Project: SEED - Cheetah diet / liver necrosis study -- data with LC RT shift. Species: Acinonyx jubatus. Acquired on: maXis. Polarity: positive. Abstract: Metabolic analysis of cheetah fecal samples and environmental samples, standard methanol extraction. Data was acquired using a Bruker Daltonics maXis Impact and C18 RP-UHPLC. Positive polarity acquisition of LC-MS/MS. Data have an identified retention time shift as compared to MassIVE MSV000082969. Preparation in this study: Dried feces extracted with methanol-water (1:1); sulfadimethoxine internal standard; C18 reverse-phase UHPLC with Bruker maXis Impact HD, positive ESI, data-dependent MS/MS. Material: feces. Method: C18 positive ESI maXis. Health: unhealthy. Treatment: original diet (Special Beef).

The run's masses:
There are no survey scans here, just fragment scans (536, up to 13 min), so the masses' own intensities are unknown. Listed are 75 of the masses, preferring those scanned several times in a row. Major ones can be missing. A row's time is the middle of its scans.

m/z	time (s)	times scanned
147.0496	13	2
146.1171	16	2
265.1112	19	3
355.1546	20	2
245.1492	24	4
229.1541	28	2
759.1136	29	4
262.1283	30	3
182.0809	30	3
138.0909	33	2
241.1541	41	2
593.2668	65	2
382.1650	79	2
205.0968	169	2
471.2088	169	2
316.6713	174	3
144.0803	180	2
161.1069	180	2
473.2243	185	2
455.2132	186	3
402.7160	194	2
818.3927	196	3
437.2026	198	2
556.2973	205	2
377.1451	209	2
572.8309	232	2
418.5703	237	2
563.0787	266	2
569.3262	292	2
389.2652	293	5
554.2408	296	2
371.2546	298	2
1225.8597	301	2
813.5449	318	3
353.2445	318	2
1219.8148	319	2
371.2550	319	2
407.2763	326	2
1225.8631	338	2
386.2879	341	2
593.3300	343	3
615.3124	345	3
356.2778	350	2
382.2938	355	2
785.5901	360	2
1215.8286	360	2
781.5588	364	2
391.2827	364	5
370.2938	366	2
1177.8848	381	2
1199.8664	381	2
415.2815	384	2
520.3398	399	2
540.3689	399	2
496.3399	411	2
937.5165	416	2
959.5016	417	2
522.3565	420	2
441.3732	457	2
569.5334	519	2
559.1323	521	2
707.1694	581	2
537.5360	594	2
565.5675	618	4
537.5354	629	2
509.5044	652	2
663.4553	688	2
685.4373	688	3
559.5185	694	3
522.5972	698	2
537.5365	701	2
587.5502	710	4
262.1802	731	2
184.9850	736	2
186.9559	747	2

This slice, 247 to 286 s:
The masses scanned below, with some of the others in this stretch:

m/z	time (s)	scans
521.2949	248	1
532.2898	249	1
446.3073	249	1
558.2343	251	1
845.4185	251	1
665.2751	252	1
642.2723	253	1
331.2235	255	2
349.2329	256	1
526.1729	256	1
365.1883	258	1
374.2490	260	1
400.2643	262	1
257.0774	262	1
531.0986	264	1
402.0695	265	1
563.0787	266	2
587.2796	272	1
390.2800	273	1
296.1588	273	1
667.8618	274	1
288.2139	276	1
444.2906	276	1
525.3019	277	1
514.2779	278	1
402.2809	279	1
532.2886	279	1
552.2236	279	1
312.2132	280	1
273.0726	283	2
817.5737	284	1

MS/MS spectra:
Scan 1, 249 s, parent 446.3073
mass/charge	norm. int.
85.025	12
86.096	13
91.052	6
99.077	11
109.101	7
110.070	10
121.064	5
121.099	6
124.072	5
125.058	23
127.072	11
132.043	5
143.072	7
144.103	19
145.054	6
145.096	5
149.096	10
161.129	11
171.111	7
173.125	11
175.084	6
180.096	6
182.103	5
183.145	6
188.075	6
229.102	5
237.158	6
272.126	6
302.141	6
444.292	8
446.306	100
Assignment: Tentative composition C23H44NO7+. A better scan would help confirm this.

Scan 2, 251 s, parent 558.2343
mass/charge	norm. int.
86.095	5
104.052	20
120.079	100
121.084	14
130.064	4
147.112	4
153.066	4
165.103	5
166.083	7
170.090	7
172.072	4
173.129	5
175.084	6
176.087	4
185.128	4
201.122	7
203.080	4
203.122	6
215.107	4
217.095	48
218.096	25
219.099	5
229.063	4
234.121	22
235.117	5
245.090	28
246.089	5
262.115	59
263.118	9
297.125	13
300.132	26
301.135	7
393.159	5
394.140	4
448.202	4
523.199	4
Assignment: Likely CSCCC(NC(=O)C(CC(N)=O)NC(=O)C(N)Cc1ccccc1)C(=O)NC(Cc1ccccc1)C(=O)O or a close isomer (C27H35N5O6S, [M+H]+). (p = 0.73). Class: Polypeptides.
Peaks: 86.095 C5H12N+ | 104.052 C4H10NS+ | 120.079 C8H10N+ | 130.064 C9H8N+ | 147.112 C6H15N2O2+ | 170.090 C7H12N3O2+ | 173.129 C8H17N2O2+ | 201.122 C9H17N2O3+ | 203.122 C9H19N2OS+

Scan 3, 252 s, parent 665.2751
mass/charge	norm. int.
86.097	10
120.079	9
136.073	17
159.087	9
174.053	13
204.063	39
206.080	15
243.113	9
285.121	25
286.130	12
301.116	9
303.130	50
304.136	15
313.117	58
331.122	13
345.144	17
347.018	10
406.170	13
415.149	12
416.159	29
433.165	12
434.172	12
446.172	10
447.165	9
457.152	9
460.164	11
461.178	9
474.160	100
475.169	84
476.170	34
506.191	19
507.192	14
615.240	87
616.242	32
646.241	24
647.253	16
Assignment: Ion C34H41N4O10+, likely [M+H]+ of C34H40N4O10; structure open. (p = 0.90). Class: Tetrapyrroles and derivatives.
Peaks: 86.097 C5H12N+ | 120.079 C8H10N+ | 159.087 C5H11N4O2+ | 206.080 C11H12NO3+ | 243.113 C14H15N2O2+ | 416.159 C24H22N3O4+ | 474.160 C26H24N3O6+ (C8H17NO4 lost) | 615.240 C33H35N4O8+

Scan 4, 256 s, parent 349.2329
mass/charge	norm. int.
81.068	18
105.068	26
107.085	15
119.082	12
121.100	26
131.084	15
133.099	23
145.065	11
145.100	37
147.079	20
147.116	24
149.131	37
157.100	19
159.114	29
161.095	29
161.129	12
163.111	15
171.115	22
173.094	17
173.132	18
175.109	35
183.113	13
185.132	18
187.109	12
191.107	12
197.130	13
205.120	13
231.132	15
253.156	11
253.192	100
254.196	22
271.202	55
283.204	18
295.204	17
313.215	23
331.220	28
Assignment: Ion C21H33O4+, likely [M+H]+ of C21H32O4; structure open. (p = 0.79). Class: Steroids and steroid derivatives.
Ranked candidates for C21H32O4 [M+H]+: CC(=O)C1(O)CCC2C3CCC4CC(O)CCC4(C)C3C(=O)CC21C 0.44 | Alfadolone, CC12CC(=O)C3C(CCC4CC(O)CCC43C)C1CCC2C(=O)CO 0.30 | CC(=O)C1(O)CCC2C3CC(=O)C4CC(O)CCC4(C)C3CCC21C 0.06 | not listed 0.20
Peaks: 81.068 C6H9+ | 105.068 C8H9+ | 107.085 C8H11+ | 121.100 C9H13+ | 131.084 C10H11+ | 133.099 C10H13+ | 145.065 C10H9O+ | 145.100 C11H13+ | 147.079 C10H11O+ | 147.116 C11H15+ | 149.131 C11H17+ | 157.100 C12H13+ (C9H20O4 lost) | 161.095 C11H13O+ (C10H20O3 lost) | 163.111 C11H15O+ (C10H18O3 lost) | 171.115 C13H15+ (C8H18O4 lost) | 173.094 C12H13O+ (C9H20O3 lost) | 173.132 C13H17+ (C8H16O4 lost) | 175.109 C12H15O+ (C9H18O3 lost) | 185.132 C14H17+ (C7H16O4 lost) | 187.109 C13H15O+ (C8H18O3 lost) | 191.107 C12H15O2+ (C9H18O2 lost) | 205.120 C13H17O2+ (C8H16O2 lost) | 253.156 C18H21O+ | 253.192 C19H25+ | 271.202 C19H27O+ (C2H6O3 lost) | 283.204 C20H27O+ | 295.204 C21H27O+ (3 H2O lost) | 313.215 C21H29O2+ (2 H2O lost)

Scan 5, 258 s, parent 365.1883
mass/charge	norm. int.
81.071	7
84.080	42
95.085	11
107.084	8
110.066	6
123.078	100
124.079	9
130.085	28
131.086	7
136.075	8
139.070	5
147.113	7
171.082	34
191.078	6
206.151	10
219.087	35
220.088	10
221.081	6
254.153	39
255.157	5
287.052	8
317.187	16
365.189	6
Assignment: Ion C16H33N2O3S2+, likely [M+H]+ of C16H32N2O3S2; structure open. (p = 0.76). Class: Carboxylic acids and derivatives.
Ranked candidates for C16H32N2O3S2 [M+H]+: CSCCC(CCCCC(=O)NCCCCC(N)C(=O)O)SC (in silico) 0.18 | not listed 0.82
Peaks: 81.071 C6H9+ | 84.080 C5H10N+ | 95.085 C7H11+ | 107.084 C8H11+ | 123.078 C8H11O+ | 130.085 C6H12NO2+ | 136.075 C8H10NO+ | 147.113 C6H15N2O2+ | 206.151 C13H20NO+ | 219.087 C10H19OS2+ (C6H14N2O2 lost) | 254.153 C14H24NOS+ | 317.187 C15H29N2O3S+ (CH4S lost) | 365.189 C16H33N2O3S2+ (precursor)

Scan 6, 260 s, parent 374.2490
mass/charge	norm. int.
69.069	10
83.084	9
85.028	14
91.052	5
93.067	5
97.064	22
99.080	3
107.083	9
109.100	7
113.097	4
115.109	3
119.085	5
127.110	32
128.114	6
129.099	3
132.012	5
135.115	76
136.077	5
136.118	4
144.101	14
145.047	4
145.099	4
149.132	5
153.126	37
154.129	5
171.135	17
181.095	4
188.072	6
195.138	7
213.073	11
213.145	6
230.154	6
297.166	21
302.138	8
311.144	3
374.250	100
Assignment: Ion C19H36NO6+, likely [M+H]+ of C19H35NO6; structure open. (p = 0.78).
Ranked candidates for C19H35NO6 [M+H]+: CCCCCC(O)C1CCC(CC(=O)OC(CC(=O)[O-])C[N+](C)(C)C)O1 (in silico) 0.12 | not listed 0.88
Peaks: 69.069 C5H9+ | 83.084 C6H11+ | 85.028 C4H5O2+ | 97.064 C6H9O+ | 99.080 C6H11O+ | 109.100 C8H13+ | 113.097 C7H13O+ | 119.085 C9H11+ | 127.110 C8H15O+ | 135.115 C10H15+ | 136.077 C8H10NO+ | 144.101 C7H14NO2+ | 145.099 C11H13+ | 149.132 C11H17+ | 153.126 C10H17O+ | 188.072 C11H10NO2+ | 195.138 C12H19O2+ (C7H17NO4 lost) | 213.145 C12H21O3+ (C7H15NO3 lost) | 297.166 C16H25O5+ | 374.250 C19H36NO6+ (precursor)

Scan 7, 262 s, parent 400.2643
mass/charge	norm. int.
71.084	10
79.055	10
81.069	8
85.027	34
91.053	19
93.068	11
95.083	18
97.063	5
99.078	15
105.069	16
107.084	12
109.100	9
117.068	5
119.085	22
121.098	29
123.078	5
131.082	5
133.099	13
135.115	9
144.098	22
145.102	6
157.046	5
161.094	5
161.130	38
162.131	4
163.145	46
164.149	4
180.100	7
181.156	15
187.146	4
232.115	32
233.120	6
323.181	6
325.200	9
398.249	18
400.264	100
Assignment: The ion is C21H38NO6+. (p = 0.98). Class: Fatty Acyls.
Peaks: 71.084 C5H11+ | 79.055 C6H7+ | 81.069 C6H9+ | 85.027 C4H5O2+ | 91.053 C7H7+ | 93.068 C7H9+ | 95.083 C7H11+ | 97.063 C6H9O+ | 105.069 C8H9+ | 107.084 C8H11+ | 109.100 C8H13+ | 117.068 C9H9+ | 119.085 C9H11+ | 123.078 C8H11O+ | 133.099 C10H13+ | 135.115 C10H15+ | 161.094 C11H13O+ | 161.130 C12H17+ | 180.100 C10H14NO2+ | 187.146 C14H19+ | 232.115 C10H18NO5+ (C11H20O lost) | 323.181 C18H27O5+ | 325.200 C18H29O5+ (C3H9NO lost) | 400.264 C21H38NO6+ (precursor)

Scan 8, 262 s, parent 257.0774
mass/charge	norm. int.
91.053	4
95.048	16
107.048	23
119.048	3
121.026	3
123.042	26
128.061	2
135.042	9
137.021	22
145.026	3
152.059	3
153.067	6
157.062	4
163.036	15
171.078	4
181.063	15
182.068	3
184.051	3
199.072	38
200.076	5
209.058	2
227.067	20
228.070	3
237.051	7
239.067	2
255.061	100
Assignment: [M+H]+ of C15H12O4, probably Dihydrodaidzein, O=C1c2ccc(O)cc2OCC1c1ccc(O)cc1. (p = 0.78). Class: Isoflavonoids.
Ranked candidates for C15H12O4 [M+H]+: Dihydrodaidzein, O=C1c2ccc(O)cc2OCC1c1ccc(O)cc1 0.78 | isoliquiritigenin, O=C(C=Cc1ccc(O)cc1)c1ccc(O)cc1O 0.04 | 5-hydroxy-3-(4-hydroxyphenyl)-2,3-dihydrochromen-4-one, O=C1c2c(O)cccc2OCC1c1ccc(O)cc1 0.03 | not listed 0.15
Peaks: 91.053 C7H7+ benzyl/tropylium | 95.048 C6H7O+ (*c1ccc(O)cc1) | 107.048 C7H7O+ (C8H6O3 lost) | 123.042 C7H7O2+ (C8H6O2 lost) | 135.042 C8H7O2+ (C7H6O2 lost) | 137.021 C7H5O3+ (C8H8O lost) | 171.078 C12H11O+ (C3H2O3 lost) | 181.063 C13H9O+ (C2H4O3 lost) | 199.072 C13H11O2+ (C2H2O2 lost) | 227.067 C14H11O3+ (CH2O lost)

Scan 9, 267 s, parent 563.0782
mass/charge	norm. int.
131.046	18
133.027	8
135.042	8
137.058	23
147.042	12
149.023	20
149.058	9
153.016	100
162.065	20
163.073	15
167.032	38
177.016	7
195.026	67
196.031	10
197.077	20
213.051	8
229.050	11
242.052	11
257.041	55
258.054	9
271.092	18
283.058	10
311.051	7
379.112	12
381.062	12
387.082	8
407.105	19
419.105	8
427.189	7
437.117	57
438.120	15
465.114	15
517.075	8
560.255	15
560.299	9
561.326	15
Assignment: Formula candidates: C24H23N2O10S2+, score 0.08.

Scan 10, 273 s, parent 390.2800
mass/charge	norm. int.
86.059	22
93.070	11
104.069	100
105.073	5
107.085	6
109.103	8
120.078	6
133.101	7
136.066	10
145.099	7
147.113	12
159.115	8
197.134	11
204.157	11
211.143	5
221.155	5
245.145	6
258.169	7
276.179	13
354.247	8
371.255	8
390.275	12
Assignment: Low-mass fragments fit 104.069 C4H10NO2+, 86.059 C4H8NO+.

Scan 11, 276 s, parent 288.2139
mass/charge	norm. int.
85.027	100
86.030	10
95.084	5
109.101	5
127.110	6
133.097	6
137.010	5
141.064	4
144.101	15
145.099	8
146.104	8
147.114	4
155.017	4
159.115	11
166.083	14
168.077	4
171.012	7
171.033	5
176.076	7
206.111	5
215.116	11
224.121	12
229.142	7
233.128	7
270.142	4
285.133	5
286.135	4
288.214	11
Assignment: Tentative composition C15H30NO4+. (p = 0.84). Class: Fatty Acyls.
Peaks: 85.027 C4H5O2+ | 95.084 C7H11+ (C8H19NO4 lost) | 109.101 C8H13+ (C7H17NO4 lost) | 127.110 C8H15O+ (C7H15NO3 lost) | 144.101 C7H14NO2+ (C8H16O2 lost) | 145.099 C11H13+ | 147.114 C11H15+ | 159.115 C12H15+ | 229.142 C12H21O4+ (C3H9N lost) | 288.214 C15H30NO4+ (precursor)

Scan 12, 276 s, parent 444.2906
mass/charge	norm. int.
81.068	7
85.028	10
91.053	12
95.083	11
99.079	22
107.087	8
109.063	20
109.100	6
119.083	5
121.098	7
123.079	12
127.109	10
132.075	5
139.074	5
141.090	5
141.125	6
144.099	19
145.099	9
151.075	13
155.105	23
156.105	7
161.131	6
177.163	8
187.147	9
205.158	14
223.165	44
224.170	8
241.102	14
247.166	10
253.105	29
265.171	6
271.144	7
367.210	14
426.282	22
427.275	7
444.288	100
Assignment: Tentative composition C23H42NO7+. (p = 0.59).
Peaks: 81.068 C6H9+ | 85.028 C4H5O2+ | 91.053 C7H7+ | 95.083 C7H11+ | 99.079 C6H11O+ | 107.087 C8H11+ | 109.063 C7H9O+ | 109.100 C8H13+ | 123.079 C8H11O+ | 139.074 C8H11O2+ | 141.090 C8H13O2+ | 141.125 C9H17O+ | 145.099 C11H13+ | 151.075 C9H11O2+ | 155.105 C9H15O2+ | 161.131 C12H17+ | 177.163 C13H21+ | 187.147 C14H19+ | 205.158 C14H21O+ | 367.210 C20H31O6+ | 426.282 C23H40NO6+ (H2O lost) | 444.288 C23H42NO7+ (precursor)

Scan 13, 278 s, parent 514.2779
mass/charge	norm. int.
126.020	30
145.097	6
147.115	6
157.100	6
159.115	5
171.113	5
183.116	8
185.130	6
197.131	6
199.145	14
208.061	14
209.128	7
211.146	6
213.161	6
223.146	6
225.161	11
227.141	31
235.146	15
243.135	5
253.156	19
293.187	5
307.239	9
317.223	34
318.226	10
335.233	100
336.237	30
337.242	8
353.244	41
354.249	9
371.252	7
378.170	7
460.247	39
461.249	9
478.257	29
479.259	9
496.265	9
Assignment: [M+H]+ of C26H43NO7S, probably 7-oxo-taurodeoxycholate, CC(CCC(=O)NCCS(=O)(=O)O)C1CCC2C3C(=O)CC4CC(O)CCC4(C)C3CC(O)C12C. (p = 0.70). Class: Steroids and steroid derivatives.
Ranked candidates for C26H43NO7S [M+H]+: 7-oxo-taurodeoxycholate, CC(CCC(=O)NCCS(=O)(=O)O)C1CCC2C3C(=O)CC4CC(O)CCC4(C)C3CC(O)C12C 0.70 | not listed 0.30
Peaks: 126.020 C2H8NO3S+ | 147.115 C11H15+ | 157.100 C12H13+ | 159.115 C12H15+ | 183.116 C14H15+ | 185.130 C14H17+ | 197.131 C15H17+ | 199.145 C15H19+ | 211.146 C16H19+ | 213.161 C16H21+ | 223.146 C17H19+ | 225.161 C17H21+ | 227.141 C16H19O+ | 235.146 C18H19+ | 243.135 C16H19O2+ | 253.156 C18H21O+ | 307.239 C23H31+ | 317.223 C24H29+ | 335.233 C24H31O+ | 353.244 C24H33O2+ | 460.247 C26H38NO4S+ (3 H2O lost) | 478.257 C26H40NO5S+ (2 H2O lost) | 496.265 C26H42NO6S+ (H2O lost)

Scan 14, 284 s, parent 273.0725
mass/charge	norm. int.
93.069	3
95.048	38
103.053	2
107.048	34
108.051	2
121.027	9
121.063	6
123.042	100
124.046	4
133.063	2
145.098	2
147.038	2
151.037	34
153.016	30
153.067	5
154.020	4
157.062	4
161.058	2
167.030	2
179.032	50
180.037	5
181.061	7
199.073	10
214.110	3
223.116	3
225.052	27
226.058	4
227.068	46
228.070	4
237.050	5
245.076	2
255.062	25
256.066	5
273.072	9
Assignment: Tentatively BIDD:ER0071, O=C1c2c(O)cc(O)cc2OCC1c1ccc(O)cc1 (C15H12O5, [M+H]+). (p = 0.51).
Ranked candidates for C15H12O5 [M+H]+: BIDD:ER0071, O=C1c2c(O)cc(O)cc2OCC1c1ccc(O)cc1 0.51 | 6-Hydroxydihydrodaidzein, O=C1c2cc(O)c(O)cc2OCC1c1ccc(O)cc1 0.18 | 8-Hydroxydihydrodaidzein, O=C1c2ccc(O)c(O)c2OCC1c1ccc(O)cc1 0.05 | 7,8-dihydroxy-3-(4-hydroxyphenyl)-3,4-dihydrochromen-2-one, O=C1Oc2c(ccc(O)c2O)CC1c1ccc(O)cc1 0.04 | not listed 0.22
Peaks: 95.048 C6H7O+ (C9H6O4 lost) | 107.048 C7H7O+ (C8H6O4 lost) | 121.027 C7H5O2+ (C8H8O3 lost) | 121.063 C8H9O+ (C7H4O4 lost) | 123.042 C7H7O2+ (C8H6O3 lost) | 151.037 C8H7O3+ (C7H6O2 lost) | 153.016 C7H5O4+ (C8H8O lost) | 153.067 C12H9+ (C3H4O5 lost) | 179.032 C9H7O4+ (C6H6O lost) | 199.073 C13H11O2+ (C2H2O3 lost) | 225.052 C14H9O3+ (CH4O2 lost) | 227.068 C14H11O3+ (CH2O2 lost) | 255.062 C15H11O4+ (H2O lost) | 273.072 C15H13O5+ (precursor)

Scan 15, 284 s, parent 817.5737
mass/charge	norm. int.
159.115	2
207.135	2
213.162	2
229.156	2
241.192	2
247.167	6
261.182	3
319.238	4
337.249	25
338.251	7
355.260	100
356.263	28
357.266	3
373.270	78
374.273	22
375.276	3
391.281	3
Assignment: The ion is C48H81O10+. A better scan would help confirm this. (p = 0.96).
Peaks: 247.167 C16H23O2+ | 319.238 C24H31+ | 337.249 C24H33O+ | 355.260 C24H35O2+ | 373.270 C24H37O3+

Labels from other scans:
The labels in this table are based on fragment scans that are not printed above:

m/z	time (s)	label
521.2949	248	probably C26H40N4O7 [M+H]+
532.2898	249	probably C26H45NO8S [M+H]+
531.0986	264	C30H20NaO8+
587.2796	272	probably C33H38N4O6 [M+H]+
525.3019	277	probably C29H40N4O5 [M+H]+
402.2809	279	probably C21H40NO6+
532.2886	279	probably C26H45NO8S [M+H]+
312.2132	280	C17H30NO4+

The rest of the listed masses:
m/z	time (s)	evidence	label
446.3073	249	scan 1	tentatively C23H44NO7+
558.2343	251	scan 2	likely CSCCC(NC(=O)C(CC(N)=O)NC(=O)C(N)Cc1ccccc1)C(=O)NC(Cc1ccccc1)C(=O)O or an isomer, C27H35N5O6S [M+H]+
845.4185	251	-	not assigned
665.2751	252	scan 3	probably C34H40N4O10 [M+H]+
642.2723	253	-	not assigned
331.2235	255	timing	probably [M+H-H2O]+ of the molecule that gives 349.2329 (C21H32O4)
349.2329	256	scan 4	probably C21H32O4 [M+H]+
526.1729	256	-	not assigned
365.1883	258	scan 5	probably C16H32N2O3S2 [M+H]+
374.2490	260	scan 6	probably C19H35NO6 [M+H]+
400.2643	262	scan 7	C21H38NO6+
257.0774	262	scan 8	likely Dihydrodaidzein, C15H12O4 [M+H]+
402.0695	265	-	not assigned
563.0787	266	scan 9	not assigned
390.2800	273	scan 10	not assigned
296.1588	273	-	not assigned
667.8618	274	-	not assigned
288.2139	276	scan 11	tentatively C15H30NO4+
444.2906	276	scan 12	tentatively C23H42NO7+
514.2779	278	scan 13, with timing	likely 7-oxo-taurodeoxycholate, C26H43NO7S [M+H]+, though it may just be [M+H-H2O]+ of the molecule that gives 532.2886 (C26H45NO8S)
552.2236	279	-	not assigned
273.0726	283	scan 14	tentatively BIDD:ER0071, C15H12O5 [M+H]+
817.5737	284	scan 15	probably C48H81O10+

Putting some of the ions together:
- At 256 s, 2 masses probably come from one molecule, C21H32O4: 349.2329 [M+H]+ and 331.2235 [M+H-H2O]+.